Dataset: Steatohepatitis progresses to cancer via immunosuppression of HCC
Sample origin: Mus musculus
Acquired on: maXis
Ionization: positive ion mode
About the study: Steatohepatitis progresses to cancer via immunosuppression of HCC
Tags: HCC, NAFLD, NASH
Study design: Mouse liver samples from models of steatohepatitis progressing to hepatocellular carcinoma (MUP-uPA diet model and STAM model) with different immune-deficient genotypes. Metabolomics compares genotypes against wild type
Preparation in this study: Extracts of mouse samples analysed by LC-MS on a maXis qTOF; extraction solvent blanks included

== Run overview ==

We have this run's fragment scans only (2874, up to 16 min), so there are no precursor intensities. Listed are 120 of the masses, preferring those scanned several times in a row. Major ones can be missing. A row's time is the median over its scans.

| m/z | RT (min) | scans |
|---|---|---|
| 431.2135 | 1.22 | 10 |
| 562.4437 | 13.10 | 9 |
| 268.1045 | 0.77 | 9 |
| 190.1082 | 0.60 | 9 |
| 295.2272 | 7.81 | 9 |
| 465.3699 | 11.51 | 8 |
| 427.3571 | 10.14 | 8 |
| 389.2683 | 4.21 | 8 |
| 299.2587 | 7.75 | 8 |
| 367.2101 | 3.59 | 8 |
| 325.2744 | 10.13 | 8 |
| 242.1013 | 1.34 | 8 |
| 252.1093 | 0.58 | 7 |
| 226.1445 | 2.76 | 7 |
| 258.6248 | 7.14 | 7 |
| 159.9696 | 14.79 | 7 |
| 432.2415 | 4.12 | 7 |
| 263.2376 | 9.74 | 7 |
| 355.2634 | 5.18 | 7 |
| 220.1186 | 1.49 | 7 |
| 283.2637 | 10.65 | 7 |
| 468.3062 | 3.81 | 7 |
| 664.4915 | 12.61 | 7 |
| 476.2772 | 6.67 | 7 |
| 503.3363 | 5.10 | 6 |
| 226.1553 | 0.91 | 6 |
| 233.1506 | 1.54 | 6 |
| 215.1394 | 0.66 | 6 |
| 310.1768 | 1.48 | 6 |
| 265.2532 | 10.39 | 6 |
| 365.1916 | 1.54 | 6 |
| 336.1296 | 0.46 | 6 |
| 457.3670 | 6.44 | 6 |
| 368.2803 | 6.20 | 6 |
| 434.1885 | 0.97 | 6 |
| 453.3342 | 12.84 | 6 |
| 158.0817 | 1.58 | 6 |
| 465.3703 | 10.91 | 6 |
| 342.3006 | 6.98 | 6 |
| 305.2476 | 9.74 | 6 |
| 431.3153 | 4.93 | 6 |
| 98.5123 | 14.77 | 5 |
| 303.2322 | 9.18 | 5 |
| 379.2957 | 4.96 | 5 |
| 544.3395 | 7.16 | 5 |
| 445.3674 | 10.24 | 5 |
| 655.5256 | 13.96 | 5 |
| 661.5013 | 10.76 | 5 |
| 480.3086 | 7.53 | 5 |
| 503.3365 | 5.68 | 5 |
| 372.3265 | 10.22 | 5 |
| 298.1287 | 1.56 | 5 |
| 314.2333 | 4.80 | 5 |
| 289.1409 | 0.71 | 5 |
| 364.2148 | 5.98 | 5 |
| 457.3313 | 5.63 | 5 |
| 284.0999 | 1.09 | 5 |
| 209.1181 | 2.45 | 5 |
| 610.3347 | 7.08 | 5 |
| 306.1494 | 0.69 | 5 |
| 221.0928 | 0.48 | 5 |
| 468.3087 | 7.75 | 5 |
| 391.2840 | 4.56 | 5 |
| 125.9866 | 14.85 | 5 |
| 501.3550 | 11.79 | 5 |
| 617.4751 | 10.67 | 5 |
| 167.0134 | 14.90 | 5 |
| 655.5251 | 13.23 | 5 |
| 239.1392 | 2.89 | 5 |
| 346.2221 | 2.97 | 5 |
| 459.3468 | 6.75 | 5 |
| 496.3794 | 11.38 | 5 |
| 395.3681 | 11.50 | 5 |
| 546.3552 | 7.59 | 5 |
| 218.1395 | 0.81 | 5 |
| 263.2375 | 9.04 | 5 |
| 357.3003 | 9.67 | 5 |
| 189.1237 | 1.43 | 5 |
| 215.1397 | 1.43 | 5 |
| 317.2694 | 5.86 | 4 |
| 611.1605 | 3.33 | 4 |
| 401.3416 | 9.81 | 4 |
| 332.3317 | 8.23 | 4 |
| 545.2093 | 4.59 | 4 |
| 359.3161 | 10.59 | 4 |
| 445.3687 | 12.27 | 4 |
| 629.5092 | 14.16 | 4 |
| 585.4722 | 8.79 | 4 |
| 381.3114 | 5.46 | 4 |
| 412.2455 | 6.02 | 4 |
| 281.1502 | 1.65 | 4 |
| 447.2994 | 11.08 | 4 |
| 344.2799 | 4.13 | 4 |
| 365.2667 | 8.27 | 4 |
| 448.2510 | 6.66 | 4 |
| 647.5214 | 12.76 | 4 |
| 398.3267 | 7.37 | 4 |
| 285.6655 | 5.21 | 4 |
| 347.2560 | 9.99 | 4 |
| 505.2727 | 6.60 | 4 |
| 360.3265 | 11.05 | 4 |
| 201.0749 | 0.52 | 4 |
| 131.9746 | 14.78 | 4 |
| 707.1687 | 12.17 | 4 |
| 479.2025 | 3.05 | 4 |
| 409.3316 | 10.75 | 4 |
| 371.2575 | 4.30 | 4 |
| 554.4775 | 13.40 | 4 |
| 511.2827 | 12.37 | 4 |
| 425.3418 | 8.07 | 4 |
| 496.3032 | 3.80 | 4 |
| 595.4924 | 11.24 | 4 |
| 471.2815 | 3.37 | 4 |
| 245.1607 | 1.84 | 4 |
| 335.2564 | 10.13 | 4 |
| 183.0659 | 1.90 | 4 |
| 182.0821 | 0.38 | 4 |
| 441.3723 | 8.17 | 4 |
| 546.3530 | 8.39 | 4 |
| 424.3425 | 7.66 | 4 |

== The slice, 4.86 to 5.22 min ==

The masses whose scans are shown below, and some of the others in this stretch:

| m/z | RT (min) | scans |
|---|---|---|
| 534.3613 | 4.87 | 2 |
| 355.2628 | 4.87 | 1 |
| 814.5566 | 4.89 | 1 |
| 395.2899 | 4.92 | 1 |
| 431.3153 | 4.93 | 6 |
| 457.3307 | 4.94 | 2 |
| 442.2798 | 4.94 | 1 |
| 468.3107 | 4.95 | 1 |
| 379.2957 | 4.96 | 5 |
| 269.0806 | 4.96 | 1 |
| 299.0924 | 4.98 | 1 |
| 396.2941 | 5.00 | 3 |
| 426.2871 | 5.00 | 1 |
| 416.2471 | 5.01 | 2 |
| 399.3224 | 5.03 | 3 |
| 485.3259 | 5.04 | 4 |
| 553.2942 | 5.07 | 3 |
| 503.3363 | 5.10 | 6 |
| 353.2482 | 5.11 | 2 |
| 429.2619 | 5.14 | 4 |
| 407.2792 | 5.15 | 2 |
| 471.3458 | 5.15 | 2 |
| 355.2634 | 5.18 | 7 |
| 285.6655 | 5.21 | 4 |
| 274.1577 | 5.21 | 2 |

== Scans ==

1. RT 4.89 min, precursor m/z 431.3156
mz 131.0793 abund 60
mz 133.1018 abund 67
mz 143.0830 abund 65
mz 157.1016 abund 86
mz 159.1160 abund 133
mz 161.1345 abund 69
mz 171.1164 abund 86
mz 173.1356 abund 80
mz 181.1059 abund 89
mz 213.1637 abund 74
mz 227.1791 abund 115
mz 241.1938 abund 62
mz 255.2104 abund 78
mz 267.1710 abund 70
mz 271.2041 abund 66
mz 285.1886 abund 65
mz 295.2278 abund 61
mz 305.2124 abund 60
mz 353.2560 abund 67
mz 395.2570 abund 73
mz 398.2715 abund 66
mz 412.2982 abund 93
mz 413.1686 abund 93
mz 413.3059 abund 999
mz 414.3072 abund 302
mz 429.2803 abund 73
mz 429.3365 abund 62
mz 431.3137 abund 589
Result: Composition C27H43O4+; not identified further. Confidence 0.99.
Peaks: 133.1018 C10H13+; 157.1016 C12H13+; 171.1164 C13H15+; 213.1637 C16H21+; 227.1791 C17H23+; 255.2104 C19H27+ (C8H16O4 lost); 295.2278 C18H31O3+ (C9H12O lost); 305.2124 C19H29O3+ (C8H14O lost); 413.3059 C27H41O3+ (H2O lost); 431.3137 C27H43O4+ (precursor)

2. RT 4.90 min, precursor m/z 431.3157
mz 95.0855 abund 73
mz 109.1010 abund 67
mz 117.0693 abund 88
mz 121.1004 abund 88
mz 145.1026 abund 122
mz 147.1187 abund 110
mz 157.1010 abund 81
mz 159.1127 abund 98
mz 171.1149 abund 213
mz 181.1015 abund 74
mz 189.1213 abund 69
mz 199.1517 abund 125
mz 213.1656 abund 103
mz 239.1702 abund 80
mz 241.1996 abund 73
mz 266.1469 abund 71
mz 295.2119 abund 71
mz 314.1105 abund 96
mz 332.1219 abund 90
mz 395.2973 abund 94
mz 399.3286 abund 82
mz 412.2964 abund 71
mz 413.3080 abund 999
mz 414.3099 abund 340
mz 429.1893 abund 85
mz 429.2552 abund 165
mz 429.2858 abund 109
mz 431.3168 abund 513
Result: Composition C27H43O4+; not identified further. Confidence 0.99.
Peaks: 95.0855 C7H11+; 109.1010 C8H13+; 117.0693 C9H9+; 121.1004 C9H13+; 145.1026 C11H13+; 157.1010 C12H13+; 181.1015 C14H13+; 213.1656 C16H21+; 395.2973 C27H39O2+ (2 H2O lost); 413.3080 C27H41O3+ (H2O lost); 431.3168 C27H43O4+ (precursor)

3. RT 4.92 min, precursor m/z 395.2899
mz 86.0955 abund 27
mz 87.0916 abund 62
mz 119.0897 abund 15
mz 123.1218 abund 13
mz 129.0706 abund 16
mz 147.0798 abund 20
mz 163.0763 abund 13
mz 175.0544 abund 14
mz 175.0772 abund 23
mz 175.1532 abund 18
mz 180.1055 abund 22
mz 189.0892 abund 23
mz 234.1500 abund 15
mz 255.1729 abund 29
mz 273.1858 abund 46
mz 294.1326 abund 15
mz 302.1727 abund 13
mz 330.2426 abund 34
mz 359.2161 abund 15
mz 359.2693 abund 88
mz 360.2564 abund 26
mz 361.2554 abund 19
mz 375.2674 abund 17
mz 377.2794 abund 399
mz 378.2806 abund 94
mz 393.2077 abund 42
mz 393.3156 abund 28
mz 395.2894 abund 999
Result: Ion C22H39N2O4+, likely [M+H]+ of C22H38N2O4; structure open. This scan alone may not settle the call. Confidence 0.71.
Peaks: 87.0916 C4H11N2+; 129.0706 C10H9+; 147.0798 C10H11O+; 330.2426 C21H32NO2+; 359.2693 C22H35N2O2+ (2 H2O lost); 360.2564 C22H34NO3+ (H2O + NH3 lost); 377.2794 C22H37N2O3+ (H2O lost); 395.2894 C22H39N2O4+ (precursor)

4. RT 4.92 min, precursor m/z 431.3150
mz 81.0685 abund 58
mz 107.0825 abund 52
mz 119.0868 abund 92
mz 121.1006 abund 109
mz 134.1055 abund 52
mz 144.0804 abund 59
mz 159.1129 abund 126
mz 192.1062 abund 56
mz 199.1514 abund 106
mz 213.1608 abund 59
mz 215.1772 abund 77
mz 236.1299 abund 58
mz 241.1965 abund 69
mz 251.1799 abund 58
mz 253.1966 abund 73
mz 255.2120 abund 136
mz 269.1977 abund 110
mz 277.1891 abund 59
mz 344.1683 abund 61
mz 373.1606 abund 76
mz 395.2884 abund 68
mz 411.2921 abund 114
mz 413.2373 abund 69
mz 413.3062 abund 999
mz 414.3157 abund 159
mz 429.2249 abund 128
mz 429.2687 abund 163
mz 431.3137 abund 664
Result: Composition C27H43O4+; not identified further. Confidence 0.97.
Peaks: 119.0868 C9H11+; 121.1006 C9H13+; 241.1965 C18H25+ (C9H18O4 lost); 253.1966 C19H25+ (C8H18O4 lost); 255.2120 C19H27+ (C8H16O4 lost); 413.3062 C27H41O3+ (H2O lost); 414.3157 C27H42O3+•; 431.3137 C27H43O4+ (precursor)

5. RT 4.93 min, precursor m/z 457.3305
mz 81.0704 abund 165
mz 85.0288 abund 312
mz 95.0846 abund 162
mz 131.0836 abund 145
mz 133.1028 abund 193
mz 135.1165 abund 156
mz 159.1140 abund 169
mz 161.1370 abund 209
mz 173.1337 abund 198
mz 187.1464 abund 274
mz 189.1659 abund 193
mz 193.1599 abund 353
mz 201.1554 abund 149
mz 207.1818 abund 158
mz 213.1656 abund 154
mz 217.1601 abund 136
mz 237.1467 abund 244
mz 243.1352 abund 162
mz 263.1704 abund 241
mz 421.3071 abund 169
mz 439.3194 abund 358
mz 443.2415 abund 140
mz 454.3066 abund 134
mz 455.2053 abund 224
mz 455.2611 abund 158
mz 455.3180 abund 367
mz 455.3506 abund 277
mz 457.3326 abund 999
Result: Best ion formula, uncertain: C29H45O4+.

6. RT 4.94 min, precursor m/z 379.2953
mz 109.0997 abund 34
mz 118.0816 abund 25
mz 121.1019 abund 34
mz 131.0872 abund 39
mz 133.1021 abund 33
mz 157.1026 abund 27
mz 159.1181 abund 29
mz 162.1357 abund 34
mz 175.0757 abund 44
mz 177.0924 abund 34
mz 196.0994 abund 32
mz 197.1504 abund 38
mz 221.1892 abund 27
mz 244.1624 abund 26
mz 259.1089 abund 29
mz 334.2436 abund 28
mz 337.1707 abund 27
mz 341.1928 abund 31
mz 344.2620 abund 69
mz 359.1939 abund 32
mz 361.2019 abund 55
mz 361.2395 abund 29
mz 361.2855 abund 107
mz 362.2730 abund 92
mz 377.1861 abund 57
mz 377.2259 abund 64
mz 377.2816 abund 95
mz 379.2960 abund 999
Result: Best ion formula, uncertain: C22H39N2O3+.

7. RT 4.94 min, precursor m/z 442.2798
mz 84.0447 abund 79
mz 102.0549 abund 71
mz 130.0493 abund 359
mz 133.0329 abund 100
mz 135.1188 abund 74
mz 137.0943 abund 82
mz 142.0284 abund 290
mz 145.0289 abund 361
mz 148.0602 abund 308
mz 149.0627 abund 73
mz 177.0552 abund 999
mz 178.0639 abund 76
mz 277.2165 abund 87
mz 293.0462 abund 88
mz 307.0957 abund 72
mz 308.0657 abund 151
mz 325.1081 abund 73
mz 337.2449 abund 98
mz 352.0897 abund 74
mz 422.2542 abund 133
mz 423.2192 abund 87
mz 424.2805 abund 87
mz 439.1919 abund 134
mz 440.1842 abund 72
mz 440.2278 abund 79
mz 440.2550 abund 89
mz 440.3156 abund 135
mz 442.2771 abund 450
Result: Best ion formula, uncertain: C23H40NO7+. Confidence 0.59.
Peaks: 84.0447 C4H6NO+; 102.0549 C4H8NO2+; 130.0493 C5H8NO3+; 145.0289 C9H5O2+; 148.0602 C5H10NO4+; 177.0552 C10H9O3+; 277.2165 C18H29O2+ (C5H11NO5 lost); 442.2771 C23H40NO7+ (precursor)

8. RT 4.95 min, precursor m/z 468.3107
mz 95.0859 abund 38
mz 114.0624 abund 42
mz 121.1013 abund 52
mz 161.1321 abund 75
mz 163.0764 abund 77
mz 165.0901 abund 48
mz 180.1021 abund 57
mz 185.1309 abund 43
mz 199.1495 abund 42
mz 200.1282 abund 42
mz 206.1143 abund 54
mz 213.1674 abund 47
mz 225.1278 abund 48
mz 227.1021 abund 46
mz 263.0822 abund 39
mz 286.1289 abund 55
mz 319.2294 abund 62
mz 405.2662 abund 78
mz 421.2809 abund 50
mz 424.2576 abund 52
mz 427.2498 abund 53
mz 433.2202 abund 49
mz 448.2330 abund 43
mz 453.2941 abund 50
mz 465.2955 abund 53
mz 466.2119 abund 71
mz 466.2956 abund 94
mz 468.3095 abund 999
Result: Best ion formula, uncertain: C29H42NO4+. The call may need more than this one scan.

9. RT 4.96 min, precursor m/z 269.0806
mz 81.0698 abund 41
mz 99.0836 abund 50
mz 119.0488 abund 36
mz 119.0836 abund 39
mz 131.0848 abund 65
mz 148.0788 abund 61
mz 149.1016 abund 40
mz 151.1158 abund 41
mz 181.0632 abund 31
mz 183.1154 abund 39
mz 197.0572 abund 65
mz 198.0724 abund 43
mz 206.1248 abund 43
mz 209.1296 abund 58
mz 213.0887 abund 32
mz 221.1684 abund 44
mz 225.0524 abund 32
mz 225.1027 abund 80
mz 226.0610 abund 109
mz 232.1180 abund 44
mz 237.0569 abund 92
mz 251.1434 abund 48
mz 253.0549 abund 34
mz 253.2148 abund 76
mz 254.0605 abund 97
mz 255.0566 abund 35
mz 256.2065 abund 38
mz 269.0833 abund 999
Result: Composition C16H13O4+; not identified further.

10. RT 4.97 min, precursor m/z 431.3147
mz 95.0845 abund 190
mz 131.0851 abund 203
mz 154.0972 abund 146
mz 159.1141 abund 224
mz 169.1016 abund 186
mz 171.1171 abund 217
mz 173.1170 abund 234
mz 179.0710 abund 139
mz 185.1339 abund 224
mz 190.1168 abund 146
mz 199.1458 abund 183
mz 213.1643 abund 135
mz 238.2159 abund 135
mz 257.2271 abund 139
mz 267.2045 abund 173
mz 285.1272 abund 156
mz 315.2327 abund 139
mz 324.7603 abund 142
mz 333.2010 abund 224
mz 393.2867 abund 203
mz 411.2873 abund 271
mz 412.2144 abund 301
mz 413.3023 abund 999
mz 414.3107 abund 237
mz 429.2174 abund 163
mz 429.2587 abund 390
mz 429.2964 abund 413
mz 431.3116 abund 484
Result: Composition C27H43O4+; not identified further. This scan alone may not settle the call.

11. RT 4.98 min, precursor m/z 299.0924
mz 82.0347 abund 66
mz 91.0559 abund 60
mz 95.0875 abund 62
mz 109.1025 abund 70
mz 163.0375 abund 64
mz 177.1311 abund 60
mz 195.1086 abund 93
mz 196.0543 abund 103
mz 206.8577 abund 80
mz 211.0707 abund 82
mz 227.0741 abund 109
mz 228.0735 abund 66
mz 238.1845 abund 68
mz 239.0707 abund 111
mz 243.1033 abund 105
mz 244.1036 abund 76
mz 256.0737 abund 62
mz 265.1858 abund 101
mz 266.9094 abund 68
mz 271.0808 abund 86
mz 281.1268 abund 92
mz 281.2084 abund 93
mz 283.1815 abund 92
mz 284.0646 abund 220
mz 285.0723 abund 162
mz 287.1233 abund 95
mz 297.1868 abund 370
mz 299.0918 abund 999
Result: Best ion formula, uncertain: C17H15O5+.

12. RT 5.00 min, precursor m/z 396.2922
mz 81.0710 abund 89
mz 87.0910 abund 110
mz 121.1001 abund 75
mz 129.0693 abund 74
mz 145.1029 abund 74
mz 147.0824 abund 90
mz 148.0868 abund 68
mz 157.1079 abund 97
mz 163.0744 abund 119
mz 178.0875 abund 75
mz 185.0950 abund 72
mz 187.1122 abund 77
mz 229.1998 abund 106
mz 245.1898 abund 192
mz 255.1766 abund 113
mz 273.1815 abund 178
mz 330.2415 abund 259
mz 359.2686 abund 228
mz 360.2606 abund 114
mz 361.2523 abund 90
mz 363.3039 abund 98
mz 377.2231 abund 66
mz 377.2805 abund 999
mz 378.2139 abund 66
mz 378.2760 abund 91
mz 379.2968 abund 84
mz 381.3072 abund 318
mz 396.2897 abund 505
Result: By mass alone: 148.0868 C8H10N3+, 87.0910 C4H11N2+, 81.0710 C6H9+. No formula scored well. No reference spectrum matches.

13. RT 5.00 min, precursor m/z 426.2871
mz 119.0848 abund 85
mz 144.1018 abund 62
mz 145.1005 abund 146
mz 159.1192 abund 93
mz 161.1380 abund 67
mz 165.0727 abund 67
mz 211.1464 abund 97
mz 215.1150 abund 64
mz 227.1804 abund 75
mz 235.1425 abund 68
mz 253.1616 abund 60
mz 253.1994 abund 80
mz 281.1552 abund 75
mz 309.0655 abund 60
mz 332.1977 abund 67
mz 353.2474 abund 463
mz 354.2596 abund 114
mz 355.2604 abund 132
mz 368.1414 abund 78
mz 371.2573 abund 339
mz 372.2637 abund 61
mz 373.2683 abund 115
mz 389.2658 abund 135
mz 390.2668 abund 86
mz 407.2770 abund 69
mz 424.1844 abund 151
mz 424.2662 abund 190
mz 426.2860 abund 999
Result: Losses from the precursor: 2 H2O to 390.2668. No formula scored well. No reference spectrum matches.

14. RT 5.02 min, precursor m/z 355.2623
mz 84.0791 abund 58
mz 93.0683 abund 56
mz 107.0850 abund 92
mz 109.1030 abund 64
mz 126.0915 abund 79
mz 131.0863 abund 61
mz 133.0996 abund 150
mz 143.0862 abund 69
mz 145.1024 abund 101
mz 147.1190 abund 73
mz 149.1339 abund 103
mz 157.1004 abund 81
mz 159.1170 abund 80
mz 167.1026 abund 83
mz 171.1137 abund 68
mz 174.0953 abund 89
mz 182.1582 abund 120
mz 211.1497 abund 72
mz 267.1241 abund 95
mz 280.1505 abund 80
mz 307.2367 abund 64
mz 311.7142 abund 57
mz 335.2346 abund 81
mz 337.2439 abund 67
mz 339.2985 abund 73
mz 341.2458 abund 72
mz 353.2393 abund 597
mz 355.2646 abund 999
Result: Composition C24H35O2+; not identified further. This scan alone may not settle the call.

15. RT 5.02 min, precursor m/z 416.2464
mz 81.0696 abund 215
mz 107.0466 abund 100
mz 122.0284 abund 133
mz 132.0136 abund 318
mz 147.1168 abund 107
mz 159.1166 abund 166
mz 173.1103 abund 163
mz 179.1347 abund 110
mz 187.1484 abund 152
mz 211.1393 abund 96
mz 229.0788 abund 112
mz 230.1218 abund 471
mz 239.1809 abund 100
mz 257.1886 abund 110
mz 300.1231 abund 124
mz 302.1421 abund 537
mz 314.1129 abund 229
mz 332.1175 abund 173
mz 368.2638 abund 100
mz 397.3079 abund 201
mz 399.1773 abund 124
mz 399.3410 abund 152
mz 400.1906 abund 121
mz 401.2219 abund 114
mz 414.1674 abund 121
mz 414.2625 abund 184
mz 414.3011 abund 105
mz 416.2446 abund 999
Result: By mass alone: 159.1166 C12H15+, 147.1168 C11H15+, 81.0696 C6H9+. No formula scored well. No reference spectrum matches.

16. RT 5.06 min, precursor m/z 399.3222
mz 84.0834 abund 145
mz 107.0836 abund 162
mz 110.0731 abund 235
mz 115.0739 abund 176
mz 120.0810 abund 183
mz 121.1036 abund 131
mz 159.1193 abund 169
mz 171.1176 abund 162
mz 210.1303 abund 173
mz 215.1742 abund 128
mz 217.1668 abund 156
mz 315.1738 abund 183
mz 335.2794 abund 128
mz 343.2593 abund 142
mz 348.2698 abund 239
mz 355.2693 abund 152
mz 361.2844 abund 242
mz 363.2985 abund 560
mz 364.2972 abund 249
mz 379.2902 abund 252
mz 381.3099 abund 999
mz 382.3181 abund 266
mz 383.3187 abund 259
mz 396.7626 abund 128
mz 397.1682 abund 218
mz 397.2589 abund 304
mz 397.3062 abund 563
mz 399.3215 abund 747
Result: Best ion formula, uncertain: C22H43N2O4+. This scan alone may not settle the call.

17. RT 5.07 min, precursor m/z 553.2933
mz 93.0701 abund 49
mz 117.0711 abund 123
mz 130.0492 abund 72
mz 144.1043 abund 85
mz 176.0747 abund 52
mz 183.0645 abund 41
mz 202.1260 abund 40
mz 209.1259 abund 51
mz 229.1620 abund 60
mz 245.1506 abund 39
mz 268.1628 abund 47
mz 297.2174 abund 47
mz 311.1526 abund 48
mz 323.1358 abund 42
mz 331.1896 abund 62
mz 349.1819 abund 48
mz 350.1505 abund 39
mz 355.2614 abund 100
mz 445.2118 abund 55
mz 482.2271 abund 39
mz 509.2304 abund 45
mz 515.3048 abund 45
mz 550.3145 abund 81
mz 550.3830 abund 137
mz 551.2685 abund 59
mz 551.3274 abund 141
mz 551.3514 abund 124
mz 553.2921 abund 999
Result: By mass alone: 117.0711 C9H9+, 93.0701 C7H9+. No formula scored well. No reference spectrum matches.

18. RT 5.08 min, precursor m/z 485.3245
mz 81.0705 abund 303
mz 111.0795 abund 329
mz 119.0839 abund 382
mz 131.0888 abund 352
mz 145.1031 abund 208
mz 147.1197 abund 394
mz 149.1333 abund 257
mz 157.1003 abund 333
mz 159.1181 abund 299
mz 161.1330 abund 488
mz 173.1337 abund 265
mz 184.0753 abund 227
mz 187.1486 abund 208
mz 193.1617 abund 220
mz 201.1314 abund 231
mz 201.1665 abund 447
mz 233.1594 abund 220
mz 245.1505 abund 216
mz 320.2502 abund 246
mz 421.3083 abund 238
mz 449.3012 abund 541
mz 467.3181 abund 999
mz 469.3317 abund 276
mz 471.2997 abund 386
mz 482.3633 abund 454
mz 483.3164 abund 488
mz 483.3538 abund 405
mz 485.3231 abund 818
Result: Losses from the precursor: CH2O2 + H2O to 421.3083. By mass alone: 173.1337 C13H17+, 161.1330 C12H17+, 159.1181 C12H15+, 149.1333 C11H17+, 81.0705 C6H9+. No formula scored well. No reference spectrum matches.

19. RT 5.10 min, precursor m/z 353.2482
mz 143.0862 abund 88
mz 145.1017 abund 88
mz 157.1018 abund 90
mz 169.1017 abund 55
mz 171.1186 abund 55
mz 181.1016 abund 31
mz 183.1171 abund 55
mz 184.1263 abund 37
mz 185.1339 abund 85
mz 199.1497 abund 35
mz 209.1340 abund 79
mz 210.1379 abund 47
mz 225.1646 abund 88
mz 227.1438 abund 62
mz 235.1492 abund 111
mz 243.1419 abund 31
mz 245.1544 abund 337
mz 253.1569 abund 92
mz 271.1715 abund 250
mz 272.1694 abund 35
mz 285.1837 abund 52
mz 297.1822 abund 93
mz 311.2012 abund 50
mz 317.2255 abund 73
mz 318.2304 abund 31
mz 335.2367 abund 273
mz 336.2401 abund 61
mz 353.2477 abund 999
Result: Composition C24H33O2+; not identified further. Confidence 1.00. Likely class: Steroids and steroid derivatives.
Peaks: 143.0862 C11H11+; 145.1017 C11H13+; 157.1018 C12H13+ (C12H20O2 lost); 169.1017 C13H13+ (C11H20O2 lost); 181.1016 C14H13+ (C10H20O2 lost); 183.1171 C14H15+ (C10H18O2 lost); 184.1263 C14H16+•; 185.1339 C14H17+ (C10H16O2 lost); 199.1497 C15H19+ (C9H14O2 lost); 209.1340 C16H17+ (C8H16O2 lost); 225.1646 C17H21+ (C7H12O2 lost); 227.1438 C16H19O+ (C8H14O lost); 235.1492 C18H19+ (C6H14O2 lost); 245.1544 C16H21O2+ (C8H12 lost); 271.1715 C18H23O2+ (C6H10 lost); 285.1837 C19H25O2+ (C5H8 lost); 311.2012 C21H27O2+ (C3H6 lost); 317.2255 C24H29+ (2 H2O lost); 335.2367 C24H31O+ (H2O lost); 353.2477 C24H33O2+ (precursor)

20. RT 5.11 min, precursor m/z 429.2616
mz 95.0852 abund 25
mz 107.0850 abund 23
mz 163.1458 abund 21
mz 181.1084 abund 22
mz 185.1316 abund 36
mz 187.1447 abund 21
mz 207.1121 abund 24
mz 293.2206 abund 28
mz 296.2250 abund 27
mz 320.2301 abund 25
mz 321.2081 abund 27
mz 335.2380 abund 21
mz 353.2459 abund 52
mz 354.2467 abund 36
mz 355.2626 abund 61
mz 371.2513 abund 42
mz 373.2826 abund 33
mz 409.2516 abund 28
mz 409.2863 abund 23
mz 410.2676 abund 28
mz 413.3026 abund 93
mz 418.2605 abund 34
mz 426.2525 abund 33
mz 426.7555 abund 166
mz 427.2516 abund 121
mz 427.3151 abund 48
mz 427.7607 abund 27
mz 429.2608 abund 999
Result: Best ion formula, uncertain: C24H38NaO5+.

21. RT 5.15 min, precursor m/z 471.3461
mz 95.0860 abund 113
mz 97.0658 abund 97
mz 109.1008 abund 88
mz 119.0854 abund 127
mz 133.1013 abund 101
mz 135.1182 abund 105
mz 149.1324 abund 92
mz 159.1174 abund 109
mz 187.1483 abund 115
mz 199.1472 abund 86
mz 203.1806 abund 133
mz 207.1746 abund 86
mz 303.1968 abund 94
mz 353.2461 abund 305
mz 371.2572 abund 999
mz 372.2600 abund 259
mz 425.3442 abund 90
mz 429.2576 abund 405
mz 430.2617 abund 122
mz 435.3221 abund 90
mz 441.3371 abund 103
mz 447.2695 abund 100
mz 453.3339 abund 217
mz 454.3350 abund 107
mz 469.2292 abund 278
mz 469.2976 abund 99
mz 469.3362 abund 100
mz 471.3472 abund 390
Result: Composition C30H47O4+; not identified further. Confidence 0.98.
Peaks: 95.0860 C7H11+; 97.0658 C6H9O+; 109.1008 C8H13+; 119.0854 C9H11+; 133.1013 C10H13+; 135.1182 C10H15+; 149.1324 C11H17+; 159.1174 C12H15+; 187.1483 C14H19+; 203.1806 C15H23+; 207.1746 C14H23O+; 303.1968 C19H27O3+ (C11H20O lost); 353.2461 C24H33O2+ (C6H14O2 lost); 371.2572 C24H35O3+ (C6H12O lost); 425.3442 C29H45O2+ (CH2O2 lost); 441.3371 C29H45O3+ (CH2O lost); 471.3472 C30H47O4+ (precursor)

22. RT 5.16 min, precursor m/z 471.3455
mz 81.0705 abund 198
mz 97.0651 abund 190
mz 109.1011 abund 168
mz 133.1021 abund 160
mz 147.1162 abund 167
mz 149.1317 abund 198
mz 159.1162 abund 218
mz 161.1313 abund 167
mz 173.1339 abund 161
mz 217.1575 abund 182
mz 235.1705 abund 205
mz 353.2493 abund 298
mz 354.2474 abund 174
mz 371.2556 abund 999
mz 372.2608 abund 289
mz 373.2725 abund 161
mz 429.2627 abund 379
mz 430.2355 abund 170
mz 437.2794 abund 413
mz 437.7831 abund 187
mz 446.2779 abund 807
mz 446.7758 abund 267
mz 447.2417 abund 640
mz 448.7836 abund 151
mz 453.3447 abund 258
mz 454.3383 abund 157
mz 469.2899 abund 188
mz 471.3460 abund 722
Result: Best ion formula, uncertain: C30H47O4+.

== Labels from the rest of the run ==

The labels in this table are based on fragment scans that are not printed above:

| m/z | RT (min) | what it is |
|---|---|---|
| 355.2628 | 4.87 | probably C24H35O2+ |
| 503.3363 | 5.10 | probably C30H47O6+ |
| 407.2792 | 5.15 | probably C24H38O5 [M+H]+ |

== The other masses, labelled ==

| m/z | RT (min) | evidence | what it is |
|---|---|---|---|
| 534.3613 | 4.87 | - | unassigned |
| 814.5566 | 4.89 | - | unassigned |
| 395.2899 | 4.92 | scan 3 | probably C22H38N2O4 [M+H]+ |
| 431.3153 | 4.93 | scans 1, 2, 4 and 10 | C27H43O4+ |
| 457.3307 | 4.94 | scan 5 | tentatively C29H45O4+ |
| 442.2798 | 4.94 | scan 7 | tentatively C23H40NO7+ |
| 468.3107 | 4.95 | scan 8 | tentatively C29H42NO4+ |
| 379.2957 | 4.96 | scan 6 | tentatively C22H39N2O3+ |
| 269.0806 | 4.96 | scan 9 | probably C16H13O4+ |
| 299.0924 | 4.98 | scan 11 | tentatively C17H15O5+ |
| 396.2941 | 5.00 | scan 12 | unassigned |
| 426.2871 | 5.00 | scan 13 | unassigned |
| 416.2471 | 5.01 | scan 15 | unassigned |
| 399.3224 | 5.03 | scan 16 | tentatively C22H43N2O4+ |
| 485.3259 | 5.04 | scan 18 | unassigned |
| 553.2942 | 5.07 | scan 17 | unassigned |
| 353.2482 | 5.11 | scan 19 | C24H33O2+ |
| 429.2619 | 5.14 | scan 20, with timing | probably [M+Na]+ of the molecule that gives 407.2792 (C24H38O5) |
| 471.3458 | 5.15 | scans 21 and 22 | C30H47O4+ |
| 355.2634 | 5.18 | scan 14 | probably C24H35O2+ |
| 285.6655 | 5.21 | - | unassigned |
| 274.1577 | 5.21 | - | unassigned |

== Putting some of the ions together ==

- At 5.15 min, 2 masses probably come from one molecule, C24H38O5: 407.2792 [M+H]+ and 429.2619 [M+Na]+.